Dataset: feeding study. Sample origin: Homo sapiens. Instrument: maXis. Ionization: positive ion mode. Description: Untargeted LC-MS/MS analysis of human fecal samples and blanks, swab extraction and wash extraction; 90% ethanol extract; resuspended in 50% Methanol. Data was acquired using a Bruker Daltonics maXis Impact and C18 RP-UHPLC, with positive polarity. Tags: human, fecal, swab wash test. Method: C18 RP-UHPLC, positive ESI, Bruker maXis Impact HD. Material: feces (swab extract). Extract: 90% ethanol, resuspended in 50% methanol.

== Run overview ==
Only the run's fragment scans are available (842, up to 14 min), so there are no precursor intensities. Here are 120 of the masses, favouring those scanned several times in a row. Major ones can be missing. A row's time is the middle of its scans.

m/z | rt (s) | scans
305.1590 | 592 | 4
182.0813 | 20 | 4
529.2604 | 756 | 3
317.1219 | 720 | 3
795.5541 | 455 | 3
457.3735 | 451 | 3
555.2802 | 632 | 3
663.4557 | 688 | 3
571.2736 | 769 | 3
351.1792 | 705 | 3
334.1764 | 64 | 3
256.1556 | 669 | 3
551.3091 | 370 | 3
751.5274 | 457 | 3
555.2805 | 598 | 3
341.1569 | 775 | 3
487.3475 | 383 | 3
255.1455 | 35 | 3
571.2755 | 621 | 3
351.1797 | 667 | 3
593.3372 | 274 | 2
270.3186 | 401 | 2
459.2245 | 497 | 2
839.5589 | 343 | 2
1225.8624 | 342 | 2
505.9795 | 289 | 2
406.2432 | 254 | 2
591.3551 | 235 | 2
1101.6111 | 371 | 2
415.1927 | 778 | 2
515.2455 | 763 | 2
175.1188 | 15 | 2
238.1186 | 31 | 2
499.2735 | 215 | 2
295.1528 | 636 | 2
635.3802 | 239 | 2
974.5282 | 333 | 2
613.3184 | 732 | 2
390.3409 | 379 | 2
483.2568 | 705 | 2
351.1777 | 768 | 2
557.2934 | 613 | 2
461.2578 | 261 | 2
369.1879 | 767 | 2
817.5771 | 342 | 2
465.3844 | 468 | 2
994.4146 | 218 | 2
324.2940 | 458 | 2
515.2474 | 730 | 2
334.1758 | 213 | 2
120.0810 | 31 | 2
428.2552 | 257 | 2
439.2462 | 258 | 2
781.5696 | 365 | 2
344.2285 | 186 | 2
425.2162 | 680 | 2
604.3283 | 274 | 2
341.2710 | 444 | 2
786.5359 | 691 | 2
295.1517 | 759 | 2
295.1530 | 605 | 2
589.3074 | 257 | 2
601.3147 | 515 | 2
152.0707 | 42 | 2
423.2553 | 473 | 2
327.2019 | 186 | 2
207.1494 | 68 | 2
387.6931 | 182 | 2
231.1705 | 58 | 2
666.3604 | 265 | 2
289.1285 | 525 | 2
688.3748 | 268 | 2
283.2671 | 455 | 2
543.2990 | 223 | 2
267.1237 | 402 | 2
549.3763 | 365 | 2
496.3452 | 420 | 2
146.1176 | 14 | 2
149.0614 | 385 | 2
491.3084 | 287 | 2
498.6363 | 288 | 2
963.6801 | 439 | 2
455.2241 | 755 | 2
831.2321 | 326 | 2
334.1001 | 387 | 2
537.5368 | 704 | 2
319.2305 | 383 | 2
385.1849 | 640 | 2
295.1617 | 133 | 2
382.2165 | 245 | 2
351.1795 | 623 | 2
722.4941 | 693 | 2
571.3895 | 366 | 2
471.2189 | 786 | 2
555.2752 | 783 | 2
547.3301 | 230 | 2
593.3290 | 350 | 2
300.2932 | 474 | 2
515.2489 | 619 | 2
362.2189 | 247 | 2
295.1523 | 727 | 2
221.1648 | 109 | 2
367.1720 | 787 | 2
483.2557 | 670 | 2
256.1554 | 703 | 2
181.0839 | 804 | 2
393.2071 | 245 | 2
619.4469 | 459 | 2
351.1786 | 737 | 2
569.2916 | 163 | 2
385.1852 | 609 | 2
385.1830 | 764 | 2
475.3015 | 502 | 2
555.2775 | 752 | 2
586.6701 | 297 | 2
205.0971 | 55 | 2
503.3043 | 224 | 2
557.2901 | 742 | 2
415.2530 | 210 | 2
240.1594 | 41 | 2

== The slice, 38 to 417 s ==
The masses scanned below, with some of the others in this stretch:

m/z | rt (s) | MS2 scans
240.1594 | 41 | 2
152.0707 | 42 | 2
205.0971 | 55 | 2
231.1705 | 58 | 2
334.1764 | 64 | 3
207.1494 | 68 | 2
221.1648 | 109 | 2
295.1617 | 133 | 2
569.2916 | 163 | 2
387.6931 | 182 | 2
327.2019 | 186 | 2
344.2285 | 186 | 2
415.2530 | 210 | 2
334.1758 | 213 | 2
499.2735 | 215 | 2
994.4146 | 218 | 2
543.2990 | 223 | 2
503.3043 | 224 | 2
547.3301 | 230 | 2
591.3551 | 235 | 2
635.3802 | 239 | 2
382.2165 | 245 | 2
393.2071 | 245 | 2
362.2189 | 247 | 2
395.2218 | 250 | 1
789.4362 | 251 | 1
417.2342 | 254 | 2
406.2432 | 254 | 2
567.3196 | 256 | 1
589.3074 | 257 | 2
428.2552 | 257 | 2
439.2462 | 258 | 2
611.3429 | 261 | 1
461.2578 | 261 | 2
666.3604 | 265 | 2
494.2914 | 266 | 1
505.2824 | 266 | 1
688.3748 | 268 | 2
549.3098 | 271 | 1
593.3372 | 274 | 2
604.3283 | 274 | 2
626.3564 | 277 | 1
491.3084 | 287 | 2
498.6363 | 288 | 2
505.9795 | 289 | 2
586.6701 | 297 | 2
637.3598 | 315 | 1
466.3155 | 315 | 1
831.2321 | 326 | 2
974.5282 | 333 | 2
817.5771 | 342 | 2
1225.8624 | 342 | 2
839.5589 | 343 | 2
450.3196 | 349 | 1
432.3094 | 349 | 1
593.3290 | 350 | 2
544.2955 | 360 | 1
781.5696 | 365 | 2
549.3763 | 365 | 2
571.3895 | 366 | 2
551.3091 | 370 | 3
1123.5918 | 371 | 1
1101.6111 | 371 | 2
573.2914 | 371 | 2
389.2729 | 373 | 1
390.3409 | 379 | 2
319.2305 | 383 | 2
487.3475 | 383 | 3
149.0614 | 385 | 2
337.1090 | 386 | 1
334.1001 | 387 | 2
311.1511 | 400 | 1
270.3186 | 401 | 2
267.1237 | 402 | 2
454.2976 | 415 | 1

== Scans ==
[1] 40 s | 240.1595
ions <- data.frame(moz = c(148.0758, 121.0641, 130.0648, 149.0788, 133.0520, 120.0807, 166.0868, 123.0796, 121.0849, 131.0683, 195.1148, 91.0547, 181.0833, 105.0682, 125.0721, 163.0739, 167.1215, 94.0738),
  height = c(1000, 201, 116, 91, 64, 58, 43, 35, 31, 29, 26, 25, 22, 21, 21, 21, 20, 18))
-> Tentatively Salbutamol, CC(C)(C)NCC(O)c1ccc(O)c(CO)c1 (C13H21NO3, [M+H]+). Some main peaks are unassigned, so the spectrum may be mixed.

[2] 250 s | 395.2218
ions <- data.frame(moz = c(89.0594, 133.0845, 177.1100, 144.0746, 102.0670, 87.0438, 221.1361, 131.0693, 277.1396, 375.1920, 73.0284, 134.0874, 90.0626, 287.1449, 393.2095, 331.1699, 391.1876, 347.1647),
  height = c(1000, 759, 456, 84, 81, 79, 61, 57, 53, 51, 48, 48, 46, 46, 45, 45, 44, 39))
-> Reads as magnesium adduct ion (MgC18H33N3O5+). (p = 0.52)

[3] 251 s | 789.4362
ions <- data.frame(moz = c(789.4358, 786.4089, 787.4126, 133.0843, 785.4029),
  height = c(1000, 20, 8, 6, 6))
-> Tentative composition C41H66NaO13+.

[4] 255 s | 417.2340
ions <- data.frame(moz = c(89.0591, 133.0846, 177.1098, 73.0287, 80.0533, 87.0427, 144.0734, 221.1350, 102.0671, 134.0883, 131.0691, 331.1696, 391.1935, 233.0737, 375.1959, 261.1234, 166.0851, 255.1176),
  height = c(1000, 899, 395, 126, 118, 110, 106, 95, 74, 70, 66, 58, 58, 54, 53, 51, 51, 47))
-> Reads as magnesium adduct ion (MgC13H37N4O9+). (p = 0.59)

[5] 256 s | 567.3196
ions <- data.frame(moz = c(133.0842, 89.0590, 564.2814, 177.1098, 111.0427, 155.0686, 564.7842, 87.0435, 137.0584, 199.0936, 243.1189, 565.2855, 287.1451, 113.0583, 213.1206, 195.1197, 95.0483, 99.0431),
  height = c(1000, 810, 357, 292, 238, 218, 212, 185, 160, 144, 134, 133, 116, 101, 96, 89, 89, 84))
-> Tentative composition C25H52NaO10S+. This spectrum alone may not be enough to confirm it. (p = 0.52).
Peak formulas, by exact mass: m/z 199.0936 C8H16NaO4+; m/z 133.0842 C6H13O3+; m/z 89.0590 C4H9O2+; m/z 87.0435 C4H7O2+
Structure candidates for C25H52O10S [M+Na]+, most likely first: 28% CCCCCCCCCCCCCOCCOCCOCCOCCOCCOCCOS(=O)(=O)O; 72% none of these

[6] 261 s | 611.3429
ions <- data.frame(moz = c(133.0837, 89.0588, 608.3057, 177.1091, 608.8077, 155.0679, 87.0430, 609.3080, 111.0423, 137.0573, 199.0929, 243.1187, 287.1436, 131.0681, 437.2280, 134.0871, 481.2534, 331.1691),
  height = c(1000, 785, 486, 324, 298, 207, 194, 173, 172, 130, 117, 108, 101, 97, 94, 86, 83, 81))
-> C33H47N4O7+; most likely C33H46N4O7 as [M+H]+. No structure assigned. (p = 0.87). Likely class: Tetrapyrroles and derivatives. A better scan would help confirm this.
Peak formulas, by exact mass: m/z 287.1436 C21H19O+; m/z 199.0929 C5H15N2O6+; m/z 155.0679 C3H11N2O5+; m/z 137.0573 C3H9N2O4+; m/z 87.0430 C4H7O2+
Structure candidates for C33H46N4O7 [M+H]+, most likely first: 5% CCC1C(C=C2NC(Cc3[nH]c(CC4NC(=O)C(C(C)O)=C4C)c(C)c3CCC(=O)O)=C(CCC(=O)O)C2C)NC(=O)C1C; 5% CC=C1C(O)NC(Cc2[nH]c(C=c3[nH]c(=C(O)C4NC(=O)C(C)C4CC)c(C)c3CCC(=O)O)c(CCC(=O)O)c2C)C1C; 90% none of these

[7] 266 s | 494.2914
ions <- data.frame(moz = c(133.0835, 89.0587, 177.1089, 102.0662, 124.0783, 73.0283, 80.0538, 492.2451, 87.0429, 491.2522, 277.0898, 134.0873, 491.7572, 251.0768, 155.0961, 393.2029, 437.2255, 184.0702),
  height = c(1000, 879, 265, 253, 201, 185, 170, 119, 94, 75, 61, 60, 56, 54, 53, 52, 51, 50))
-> Tentative composition C27H44NO5S+. A better scan would help confirm this.

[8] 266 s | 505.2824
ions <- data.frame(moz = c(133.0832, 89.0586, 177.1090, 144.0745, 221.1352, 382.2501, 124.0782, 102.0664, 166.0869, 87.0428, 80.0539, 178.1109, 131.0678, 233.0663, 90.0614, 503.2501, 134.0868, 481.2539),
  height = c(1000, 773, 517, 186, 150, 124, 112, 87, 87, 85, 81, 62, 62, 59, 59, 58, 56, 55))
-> Ion formula C21H45O13+; adduct and structure open. Some main peaks are unassigned, so the spectrum may be mixed.

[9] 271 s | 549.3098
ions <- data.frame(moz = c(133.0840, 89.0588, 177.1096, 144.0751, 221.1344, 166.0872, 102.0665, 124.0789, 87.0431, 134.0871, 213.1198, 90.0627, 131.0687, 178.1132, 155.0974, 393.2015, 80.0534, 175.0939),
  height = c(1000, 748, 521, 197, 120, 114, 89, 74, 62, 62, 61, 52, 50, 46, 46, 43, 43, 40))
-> C23H49O14+; most likely C23H48O14 as [M+H]+. No structure assigned. Some main peaks are unassigned, so the spectrum may be mixed.

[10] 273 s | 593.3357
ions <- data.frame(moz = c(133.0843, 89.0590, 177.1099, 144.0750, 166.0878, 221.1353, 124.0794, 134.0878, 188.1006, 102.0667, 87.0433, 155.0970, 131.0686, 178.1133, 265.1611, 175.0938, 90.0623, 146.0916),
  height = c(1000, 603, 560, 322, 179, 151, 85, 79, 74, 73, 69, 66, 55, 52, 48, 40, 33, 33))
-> Tentative composition C33H45N4O6+. A better scan would help confirm this. (p = 0.74).
Peak formulas, by exact mass: m/z 265.1611 C19H21O+; m/z 166.0878 C9H12NO2+; m/z 144.0750 C5H10N3O2+; m/z 102.0667 C3H8N3O+; m/z 87.0433 C4H7O2+
Structure candidates for C33H44N4O6 [M+H]+, most likely first: 10% CCC1=C(C)C(Cc2[nH]c(C=C3N=C(CC4NC(=O)C(C)C4CC)C(C)=C3CCC(=O)O)c(CCC(=O)O)c2C)NC1=O (in silico); 90% none of these

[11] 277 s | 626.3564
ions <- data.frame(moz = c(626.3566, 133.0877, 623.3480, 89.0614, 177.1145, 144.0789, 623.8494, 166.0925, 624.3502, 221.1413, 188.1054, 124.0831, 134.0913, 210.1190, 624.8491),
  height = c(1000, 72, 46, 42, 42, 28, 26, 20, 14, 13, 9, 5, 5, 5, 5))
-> Tentative composition C34H49N4O7+. What was isolated is the M+1 isotope of that ion. (p = 0.65)

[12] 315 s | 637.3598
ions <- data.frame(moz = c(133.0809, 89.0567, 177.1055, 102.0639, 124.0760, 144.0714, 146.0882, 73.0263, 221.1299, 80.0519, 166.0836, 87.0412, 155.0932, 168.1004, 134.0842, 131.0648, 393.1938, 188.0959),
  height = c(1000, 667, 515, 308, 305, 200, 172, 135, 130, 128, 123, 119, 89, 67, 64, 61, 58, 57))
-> Tentative composition C32H54NaO11+. Another ion of the same compound would help confirm this. Some main peaks are unassigned, so the spectrum may be mixed.

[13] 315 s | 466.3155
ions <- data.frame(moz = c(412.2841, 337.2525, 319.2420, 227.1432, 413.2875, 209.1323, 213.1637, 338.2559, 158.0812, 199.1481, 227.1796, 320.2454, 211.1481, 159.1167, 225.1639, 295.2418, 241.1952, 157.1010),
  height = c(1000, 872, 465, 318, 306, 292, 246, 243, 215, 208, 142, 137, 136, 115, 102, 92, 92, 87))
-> [M+H]+ of C26H43NO6, probably glycocholic acid, CC(CCC(=O)NCC(=O)O)C1CCC2C3C(O)CC4CC(O)CCC4(C)C3CC(O)C12C. (p = 0.88). Likely class: Steroids and steroid derivatives.
Peak formulas, by exact mass: m/z 412.2841 C26H38NO3+ (loss of 3 H2O); m/z 337.2525 C24H33O+; m/z 319.2420 C24H31+; m/z 241.1952 C18H25+; m/z 227.1796 C17H23+; m/z 227.1432 C16H19O+; m/z 225.1639 C17H21+; m/z 213.1637 C16H21+; m/z 211.1481 C16H19+; m/z 209.1323 C16H17+; m/z 199.1481 C15H19+; m/z 159.1167 C12H15+; m/z 158.0812 C7H12NO3+ (piece *C(C)CCC(=O)NCC(=O)O); m/z 157.1010 C12H13+
Structure candidates for C26H43NO6 [M+H]+, most likely first: 88% glycocholic acid, CC(CCC(=O)NCC(=O)O)C1CCC2C3C(O)CC4CC(O)CCC4(C)C3CC(O)C12C; 12% none of these

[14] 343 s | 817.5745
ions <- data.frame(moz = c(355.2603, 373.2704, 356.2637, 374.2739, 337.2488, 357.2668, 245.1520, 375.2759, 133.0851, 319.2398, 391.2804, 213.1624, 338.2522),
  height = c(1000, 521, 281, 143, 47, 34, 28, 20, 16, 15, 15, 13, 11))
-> Tentative composition C48H81O10+. A better scan would help confirm this. (p = 0.71).
Peak formulas, by exact mass: m/z 373.2704 C24H37O3+; m/z 355.2603 C24H35O2+; m/z 337.2488 C24H33O+

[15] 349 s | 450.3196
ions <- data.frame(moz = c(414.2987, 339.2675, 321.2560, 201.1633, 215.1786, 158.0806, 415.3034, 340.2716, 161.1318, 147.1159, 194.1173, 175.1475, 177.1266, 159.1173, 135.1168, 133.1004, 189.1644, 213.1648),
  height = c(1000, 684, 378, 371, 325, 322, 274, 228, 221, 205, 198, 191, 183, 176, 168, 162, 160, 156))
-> [M+H]+ of C26H43NO5, probably Glycoursodeoxycholic acid, CC(CCC(=O)NCC(=O)O)C1CCC2C3C(O)CC4CC(O)CCC4(C)C3CCC12C. (p = 0.83). Likely class: Steroids and steroid derivatives.
Peak formulas, by exact mass: m/z 414.2987 C26H40NO3+ (loss of 2 H2O); m/z 339.2675 C24H35O+; m/z 321.2560 C24H33+; m/z 215.1786 C16H23+; m/z 213.1648 C16H21+; m/z 201.1633 C15H21+; m/z 194.1173 C11H16NO2+; m/z 189.1644 C14H21+; m/z 177.1266 C12H17O+; m/z 175.1475 C13H19+; m/z 161.1318 C12H17+; m/z 159.1173 C12H15+; m/z 158.0806 C7H12NO3+ (piece *C(C)CCC(=O)NCC(=O)O); m/z 147.1159 C11H15+; m/z 135.1168 C10H15+; m/z 133.1004 C10H13+
Structure candidates for C26H43NO5 [M+H]+, most likely first: 83% Glycoursodeoxycholic acid, CC(CCC(=O)NCC(=O)O)C1CCC2C3C(O)CC4CC(O)CCC4(C)C3CCC12C; 3% glycodeoxycholic acid, CC(CCC(=O)NCC(=O)O)C1CCC2C3CCC4CC(O)CCC4(C)C3CC(O)C12C; 14% none of these

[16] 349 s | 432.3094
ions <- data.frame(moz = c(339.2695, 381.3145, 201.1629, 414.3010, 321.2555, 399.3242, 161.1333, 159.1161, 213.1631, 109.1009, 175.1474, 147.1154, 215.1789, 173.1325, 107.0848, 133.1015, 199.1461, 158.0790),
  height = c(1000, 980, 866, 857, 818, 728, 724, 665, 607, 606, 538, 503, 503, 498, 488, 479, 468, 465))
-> C26H42NO4+; most likely C26H43NO5 as [M+H-H2O]+. No structure assigned. (p = 0.78). Likely class: Steroids and steroid derivatives.
Peak formulas, by exact mass: m/z 414.3010 C26H40NO3+ (loss of H2O); m/z 339.2695 C24H35O+ (loss of C2H7NO3); m/z 321.2555 C24H33+; m/z 215.1789 C16H23+; m/z 213.1631 C16H21+; m/z 201.1629 C15H21+; m/z 199.1461 C15H19+; m/z 175.1474 C13H19+; m/z 173.1325 C13H17+; m/z 161.1333 C12H17+; m/z 159.1161 C12H15+; m/z 147.1154 C11H15+; m/z 133.1015 C10H13+; m/z 109.1009 C8H13+; m/z 107.0848 C8H11+
Structure candidates, most likely first: 6% CC(CCC(=O)NCC(=O)O)C1CCC2C3CCC4CC(=O)CCC4(C)C3CCC12C as [M+H]+ (in silico); 4% Glycohyodeoxycholic acid, CC(CCC(=O)NCC(=O)O)C1CCC2C3CC(O)C4CC(O)CCC4(C)C3CCC12C as [M+H-H2O]+; 90% none of these

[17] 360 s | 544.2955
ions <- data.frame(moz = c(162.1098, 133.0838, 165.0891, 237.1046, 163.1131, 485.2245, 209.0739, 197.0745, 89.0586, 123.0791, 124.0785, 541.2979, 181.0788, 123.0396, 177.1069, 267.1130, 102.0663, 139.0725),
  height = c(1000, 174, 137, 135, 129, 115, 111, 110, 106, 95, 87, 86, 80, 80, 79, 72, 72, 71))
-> Tentative composition C24H42N5O9+. This spectrum alone may not be enough to confirm it. (p = 0.54).
Peak formulas, by exact mass: m/z 485.2245 C21H33N4O9+ (loss of C3H9N); m/z 267.1130 C16H15N2O2+; m/z 237.1046 C15H13N2O+; m/z 139.0725 C3H11N2O4+; m/z 123.0396 C2H7N2O4+; m/z 102.0663 C3H8N3O+; m/z 89.0586 C4H9O2+

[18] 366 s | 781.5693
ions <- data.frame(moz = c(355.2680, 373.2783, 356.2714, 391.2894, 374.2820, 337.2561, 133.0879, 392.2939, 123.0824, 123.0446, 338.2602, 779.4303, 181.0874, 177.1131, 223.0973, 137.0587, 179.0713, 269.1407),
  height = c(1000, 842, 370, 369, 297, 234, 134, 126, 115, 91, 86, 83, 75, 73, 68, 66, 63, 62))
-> Ion formula C48H77O8+; adduct and structure open. (p = 0.94).
Peak formulas, by exact mass: m/z 373.2783 C24H37O3+; m/z 269.1407 C14H21O5+; m/z 223.0973 C12H15O4+; m/z 181.0874 C10H13O3+; m/z 179.0713 C10H11O3+; m/z 137.0587 C8H9O2+; m/z 123.0824 C8H11O+; m/z 123.0446 C7H7O2+

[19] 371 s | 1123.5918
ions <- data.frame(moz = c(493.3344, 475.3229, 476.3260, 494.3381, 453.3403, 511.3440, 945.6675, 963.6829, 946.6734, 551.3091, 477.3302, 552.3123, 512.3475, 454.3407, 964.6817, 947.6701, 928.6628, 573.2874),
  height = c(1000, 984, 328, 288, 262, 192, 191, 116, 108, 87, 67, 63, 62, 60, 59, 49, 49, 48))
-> C60H92NaO14S2+; most likely C30H46O7S as [2M+Na]+. No structure assigned. Another ion of the same compound would help confirm this. (p = 0.87)

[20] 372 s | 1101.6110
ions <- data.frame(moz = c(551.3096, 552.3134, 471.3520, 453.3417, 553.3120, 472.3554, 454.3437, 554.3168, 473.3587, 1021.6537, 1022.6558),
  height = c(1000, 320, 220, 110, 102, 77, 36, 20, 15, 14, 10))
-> Appears at about the same time as scan 19, and the two masses fit one molecule, C30H46O7S, as [2M+Na]+ there and [2M+H]+ here. That would make the ion C60H93O14S2+.

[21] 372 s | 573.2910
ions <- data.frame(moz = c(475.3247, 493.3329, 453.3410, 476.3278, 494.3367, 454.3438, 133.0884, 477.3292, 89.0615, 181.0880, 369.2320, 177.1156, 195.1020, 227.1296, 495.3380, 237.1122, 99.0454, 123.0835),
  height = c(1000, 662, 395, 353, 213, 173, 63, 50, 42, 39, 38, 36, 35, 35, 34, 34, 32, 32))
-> Tentative composition C30H46NaO7S+. A better scan would help confirm this. Some main peaks are unassigned, so the spectrum may be mixed.

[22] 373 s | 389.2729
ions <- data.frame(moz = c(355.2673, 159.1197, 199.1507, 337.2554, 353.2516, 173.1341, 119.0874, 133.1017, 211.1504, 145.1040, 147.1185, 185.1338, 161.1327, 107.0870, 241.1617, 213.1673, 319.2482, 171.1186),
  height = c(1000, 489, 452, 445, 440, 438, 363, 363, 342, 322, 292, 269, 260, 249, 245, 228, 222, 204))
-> Ion formula C24H37O4+; adduct and structure open. (p = 0.95). Likely class: Steroids and steroid derivatives. A better scan would help confirm this.
Peak formulas, by exact mass: m/z 353.2516 C24H33O2+ (loss of 2 H2O); m/z 241.1617 C17H21O+ (loss of C7H16O3); m/z 211.1504 C16H19+ (loss of C8H18O4); m/z 185.1338 C14H17+; m/z 173.1341 C13H17+; m/z 171.1186 C13H15+; m/z 161.1327 C12H17+; m/z 147.1185 C11H15+; m/z 133.1017 C10H13+; m/z 119.0874 C9H11+; m/z 107.0870 C8H11+
Structure candidates, most likely first: 22% 3,12-Diketocholanic acid, CC(CCC(=O)O)C1CCC2C3CCC4CC(=O)CCC4(C)C3CC(=O)C12C as [M+H]+; 5% CC(CCC(=O)O)C1CCC2C3C(=O)C(O)C4CC(O)CCC4(C)C3CCC12C as [M+H-H2O]+; 3% 7-Ketodeoxycholic acid, CC(CCC(=O)O)C1CCC2C3C(=O)CC4CC(O)CCC4(C)C3CC(O)C12C as [M+H-H2O]+; 3% 3,7-Diketocholanic acid, CC(CCC(=O)O)C1CCC2C3C(=O)CC4CC(=O)CCC4(C)C3CCC12C as [M+H]+; 3% CC(CCC(=O)O)C1CCC2C3C(=O)CC4CC(O)CCC4(C)C3C(O)CC12C as [M+H-H2O]+; 64% none of these

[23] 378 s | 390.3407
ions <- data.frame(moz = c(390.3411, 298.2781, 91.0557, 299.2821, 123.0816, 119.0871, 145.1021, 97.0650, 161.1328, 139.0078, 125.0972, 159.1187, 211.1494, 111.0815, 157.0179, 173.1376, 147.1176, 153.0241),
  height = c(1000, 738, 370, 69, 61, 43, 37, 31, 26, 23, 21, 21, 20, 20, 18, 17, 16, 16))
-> C25H44NO2+; most likely C25H44NO2 as [M]+. No structure assigned.

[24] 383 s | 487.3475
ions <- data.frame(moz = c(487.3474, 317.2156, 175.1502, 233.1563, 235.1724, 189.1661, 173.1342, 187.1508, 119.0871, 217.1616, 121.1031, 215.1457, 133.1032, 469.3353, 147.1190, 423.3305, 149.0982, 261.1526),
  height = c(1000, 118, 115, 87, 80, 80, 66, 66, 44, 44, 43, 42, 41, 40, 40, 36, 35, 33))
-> C30H47O5+; most likely C30H46O5 as [M+H]+. No structure assigned. (p = 0.97). Likely class: Prenol lipids.
Peak formulas, by exact mass: m/z 487.3474 C30H47O5+ (precursor); m/z 469.3353 C30H45O4+ (loss of H2O); m/z 423.3305 C29H43O2+ (loss of CH2O2 + H2O); m/z 233.1563 C15H21O2+; m/z 215.1457 C15H19O+; m/z 189.1661 C14H21+; m/z 175.1502 C13H19+; m/z 173.1342 C13H17+; m/z 121.1031 C9H13+; m/z 119.0871 C9H11+

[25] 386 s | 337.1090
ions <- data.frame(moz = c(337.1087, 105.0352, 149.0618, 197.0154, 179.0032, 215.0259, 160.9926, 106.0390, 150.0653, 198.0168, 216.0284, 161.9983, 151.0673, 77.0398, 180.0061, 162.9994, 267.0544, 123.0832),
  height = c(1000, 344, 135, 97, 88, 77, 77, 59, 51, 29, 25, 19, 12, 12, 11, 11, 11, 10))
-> [M+Na]+ of C18H18O5, probably Diethylene glycol dibenzoate, O=C(OCCOCCOC(=O)c1ccccc1)c1ccccc1.

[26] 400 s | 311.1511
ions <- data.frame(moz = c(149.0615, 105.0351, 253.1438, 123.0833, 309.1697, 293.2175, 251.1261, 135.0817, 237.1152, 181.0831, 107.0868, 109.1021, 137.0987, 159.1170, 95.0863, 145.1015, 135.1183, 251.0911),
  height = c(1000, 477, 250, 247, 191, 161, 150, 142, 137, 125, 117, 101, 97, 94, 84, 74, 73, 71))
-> Tentative composition C16H23O6+. A better scan would help confirm this. (p = 0.62).
Peak formulas, by exact mass: m/z 253.1438 C14H21O4+ (loss of C2H2O2); m/z 251.1261 C14H19O4+ (loss of C2H4O2); m/z 251.0911 C13H15O5+ (loss of C3H8O); m/z 159.1170 C12H15+ (loss of C4H8O6); m/z 149.0615 C9H9O2+ (loss of C7H14O4); m/z 145.1015 C11H13+ (loss of C5H10O6); m/z 135.1183 C10H15+ (loss of C6H8O6); m/z 135.0817 C9H11O+ (loss of C7H12O5); m/z 109.1021 C8H13+; m/z 107.0868 C8H11+; m/z 105.0351 C7H5O+; m/z 95.0863 C7H11+

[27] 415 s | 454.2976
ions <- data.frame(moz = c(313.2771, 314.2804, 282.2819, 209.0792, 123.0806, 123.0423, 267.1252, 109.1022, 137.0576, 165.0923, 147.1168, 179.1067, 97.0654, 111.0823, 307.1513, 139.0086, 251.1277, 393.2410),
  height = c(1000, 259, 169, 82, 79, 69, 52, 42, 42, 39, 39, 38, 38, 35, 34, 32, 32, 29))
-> A weak lead: LPE 16:0, C21H44NO7P, [M+H]+. (p = 0.66).
Peak formulas, by exact mass: m/z 313.2771 C19H37O3+ (loss of C2H8NO4P); m/z 282.2819 C18H36NO+ (loss of C3H9O6P); m/z 209.0792 C11H13O4+; m/z 123.0806 C8H11O+; m/z 123.0423 C7H7O2+; m/z 109.1022 C8H13+

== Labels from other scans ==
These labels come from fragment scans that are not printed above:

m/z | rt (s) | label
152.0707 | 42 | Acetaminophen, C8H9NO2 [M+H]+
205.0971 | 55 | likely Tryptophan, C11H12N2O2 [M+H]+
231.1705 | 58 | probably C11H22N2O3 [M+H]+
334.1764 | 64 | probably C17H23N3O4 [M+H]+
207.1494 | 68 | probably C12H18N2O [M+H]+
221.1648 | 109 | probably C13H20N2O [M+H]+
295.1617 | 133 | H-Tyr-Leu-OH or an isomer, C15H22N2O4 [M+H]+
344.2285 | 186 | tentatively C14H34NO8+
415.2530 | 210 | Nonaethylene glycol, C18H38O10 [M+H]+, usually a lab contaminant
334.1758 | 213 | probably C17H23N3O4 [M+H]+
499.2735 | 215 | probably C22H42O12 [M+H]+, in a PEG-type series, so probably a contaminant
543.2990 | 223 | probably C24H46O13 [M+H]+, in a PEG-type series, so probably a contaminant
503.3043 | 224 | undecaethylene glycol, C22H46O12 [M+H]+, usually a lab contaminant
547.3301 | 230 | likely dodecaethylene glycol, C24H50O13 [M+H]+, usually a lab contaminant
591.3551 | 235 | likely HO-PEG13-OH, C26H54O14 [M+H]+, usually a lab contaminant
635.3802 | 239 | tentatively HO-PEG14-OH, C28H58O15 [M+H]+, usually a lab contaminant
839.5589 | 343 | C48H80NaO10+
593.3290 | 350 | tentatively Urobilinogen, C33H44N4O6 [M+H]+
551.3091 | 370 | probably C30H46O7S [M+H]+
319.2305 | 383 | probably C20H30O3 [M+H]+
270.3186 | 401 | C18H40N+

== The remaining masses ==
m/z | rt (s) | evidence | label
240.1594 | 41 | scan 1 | tentatively Salbutamol, C13H21NO3 [M+H]+ (the spectrum may be mixed)
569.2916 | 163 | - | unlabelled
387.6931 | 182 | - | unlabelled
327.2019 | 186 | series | likely an ethoxylated polymer, in a series 44.026 Da apart in neutral mass
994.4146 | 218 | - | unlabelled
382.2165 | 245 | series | likely an ethoxylated polymer, in a series 44.026 Da apart in neutral mass
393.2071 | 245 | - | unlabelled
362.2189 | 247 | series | likely an ethoxylated polymer, in a series 44.026 Da apart in neutral mass
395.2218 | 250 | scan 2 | probably a magnesium adduct ion, in a PEG-type series, so probably a contaminant
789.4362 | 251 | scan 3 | tentatively C41H66NaO13+
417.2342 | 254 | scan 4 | probably a magnesium adduct ion, in a PEG-type series, so probably a contaminant
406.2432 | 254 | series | likely an ethoxylated polymer, in a series 44.026 Da apart in neutral mass
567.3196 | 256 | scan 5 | tentatively C25H52NaO10S+
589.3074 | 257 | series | likely an ethoxylated polymer, in a series 44.026 Da apart in neutral mass
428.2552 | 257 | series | likely an ethoxylated polymer, in a series 44.026 Da apart in neutral mass
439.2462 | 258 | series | likely an ethoxylated polymer, in a series 44.026 Da apart in neutral mass
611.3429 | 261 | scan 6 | probably C33H46N4O7 [M+H]+
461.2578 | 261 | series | likely an ethoxylated polymer, in a series 44.026 Da apart in neutral mass
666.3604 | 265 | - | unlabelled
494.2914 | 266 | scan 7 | tentatively C27H44NO5S+, in a PEG-type series, so probably a contaminant
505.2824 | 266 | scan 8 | probably C21H45O13+ (the spectrum may be mixed), in a PEG-type series, so probably a contaminant
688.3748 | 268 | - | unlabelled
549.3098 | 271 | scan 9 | probably C23H48O14 [M+H]+ (the spectrum may be mixed), in a PEG-type series, so probably a contaminant
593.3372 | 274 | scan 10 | tentatively C33H45N4O6+
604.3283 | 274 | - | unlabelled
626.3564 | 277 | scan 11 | perhaps an isotope peak of C34H49N4O7+
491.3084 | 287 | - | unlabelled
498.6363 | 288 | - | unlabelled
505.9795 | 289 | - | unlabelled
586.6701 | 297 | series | likely an ethoxylated polymer, in a series 44.026 Da apart in neutral mass
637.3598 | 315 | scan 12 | tentatively C32H54NaO11+ (the spectrum may be mixed)
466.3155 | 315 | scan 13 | likely glycocholic acid, C26H43NO6 [M+H]+
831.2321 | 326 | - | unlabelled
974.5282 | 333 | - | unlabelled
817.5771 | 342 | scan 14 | tentatively C48H81O10+
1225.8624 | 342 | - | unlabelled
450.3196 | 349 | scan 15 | likely Glycoursodeoxycholic acid, C26H43NO5 [M+H]+
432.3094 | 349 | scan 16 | probably C26H43NO5 [M+H-H2O]+
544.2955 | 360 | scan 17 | tentatively C24H42N5O9+
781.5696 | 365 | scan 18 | C48H77O8+
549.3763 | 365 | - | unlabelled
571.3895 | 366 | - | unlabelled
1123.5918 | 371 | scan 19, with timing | probably [2M+Na]+ of the molecule that gives 551.3091 (C30H46O7S)
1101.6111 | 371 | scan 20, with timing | probably [2M+H]+ of the molecule that gives 551.3091 (C30H46O7S)
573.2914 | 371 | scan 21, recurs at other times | tentatively C30H46NaO7S+ (the spectrum may be mixed) (perhaps background, or a peak's tail)
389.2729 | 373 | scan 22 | probably C24H37O4+
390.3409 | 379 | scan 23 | probably C25H44NO2 [M]+
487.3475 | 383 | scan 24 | probably C30H46O5 [M+H]+
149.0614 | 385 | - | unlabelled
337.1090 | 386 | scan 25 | likely Diethylene glycol dibenzoate, C18H18O5 [M+Na]+, usually a lab contaminant
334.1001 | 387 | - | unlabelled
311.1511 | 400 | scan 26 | tentatively C16H23O6+
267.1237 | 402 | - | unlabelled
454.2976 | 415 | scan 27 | tentatively LPE 16:0, C21H44NO7P [M+H]+

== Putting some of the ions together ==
- At 370 s, 3 masses probably come from one molecule, C30H46O7S: 551.3091 [M+H]+, 1101.6111 [2M+H]+ and 1123.5918 [2M+Na]+.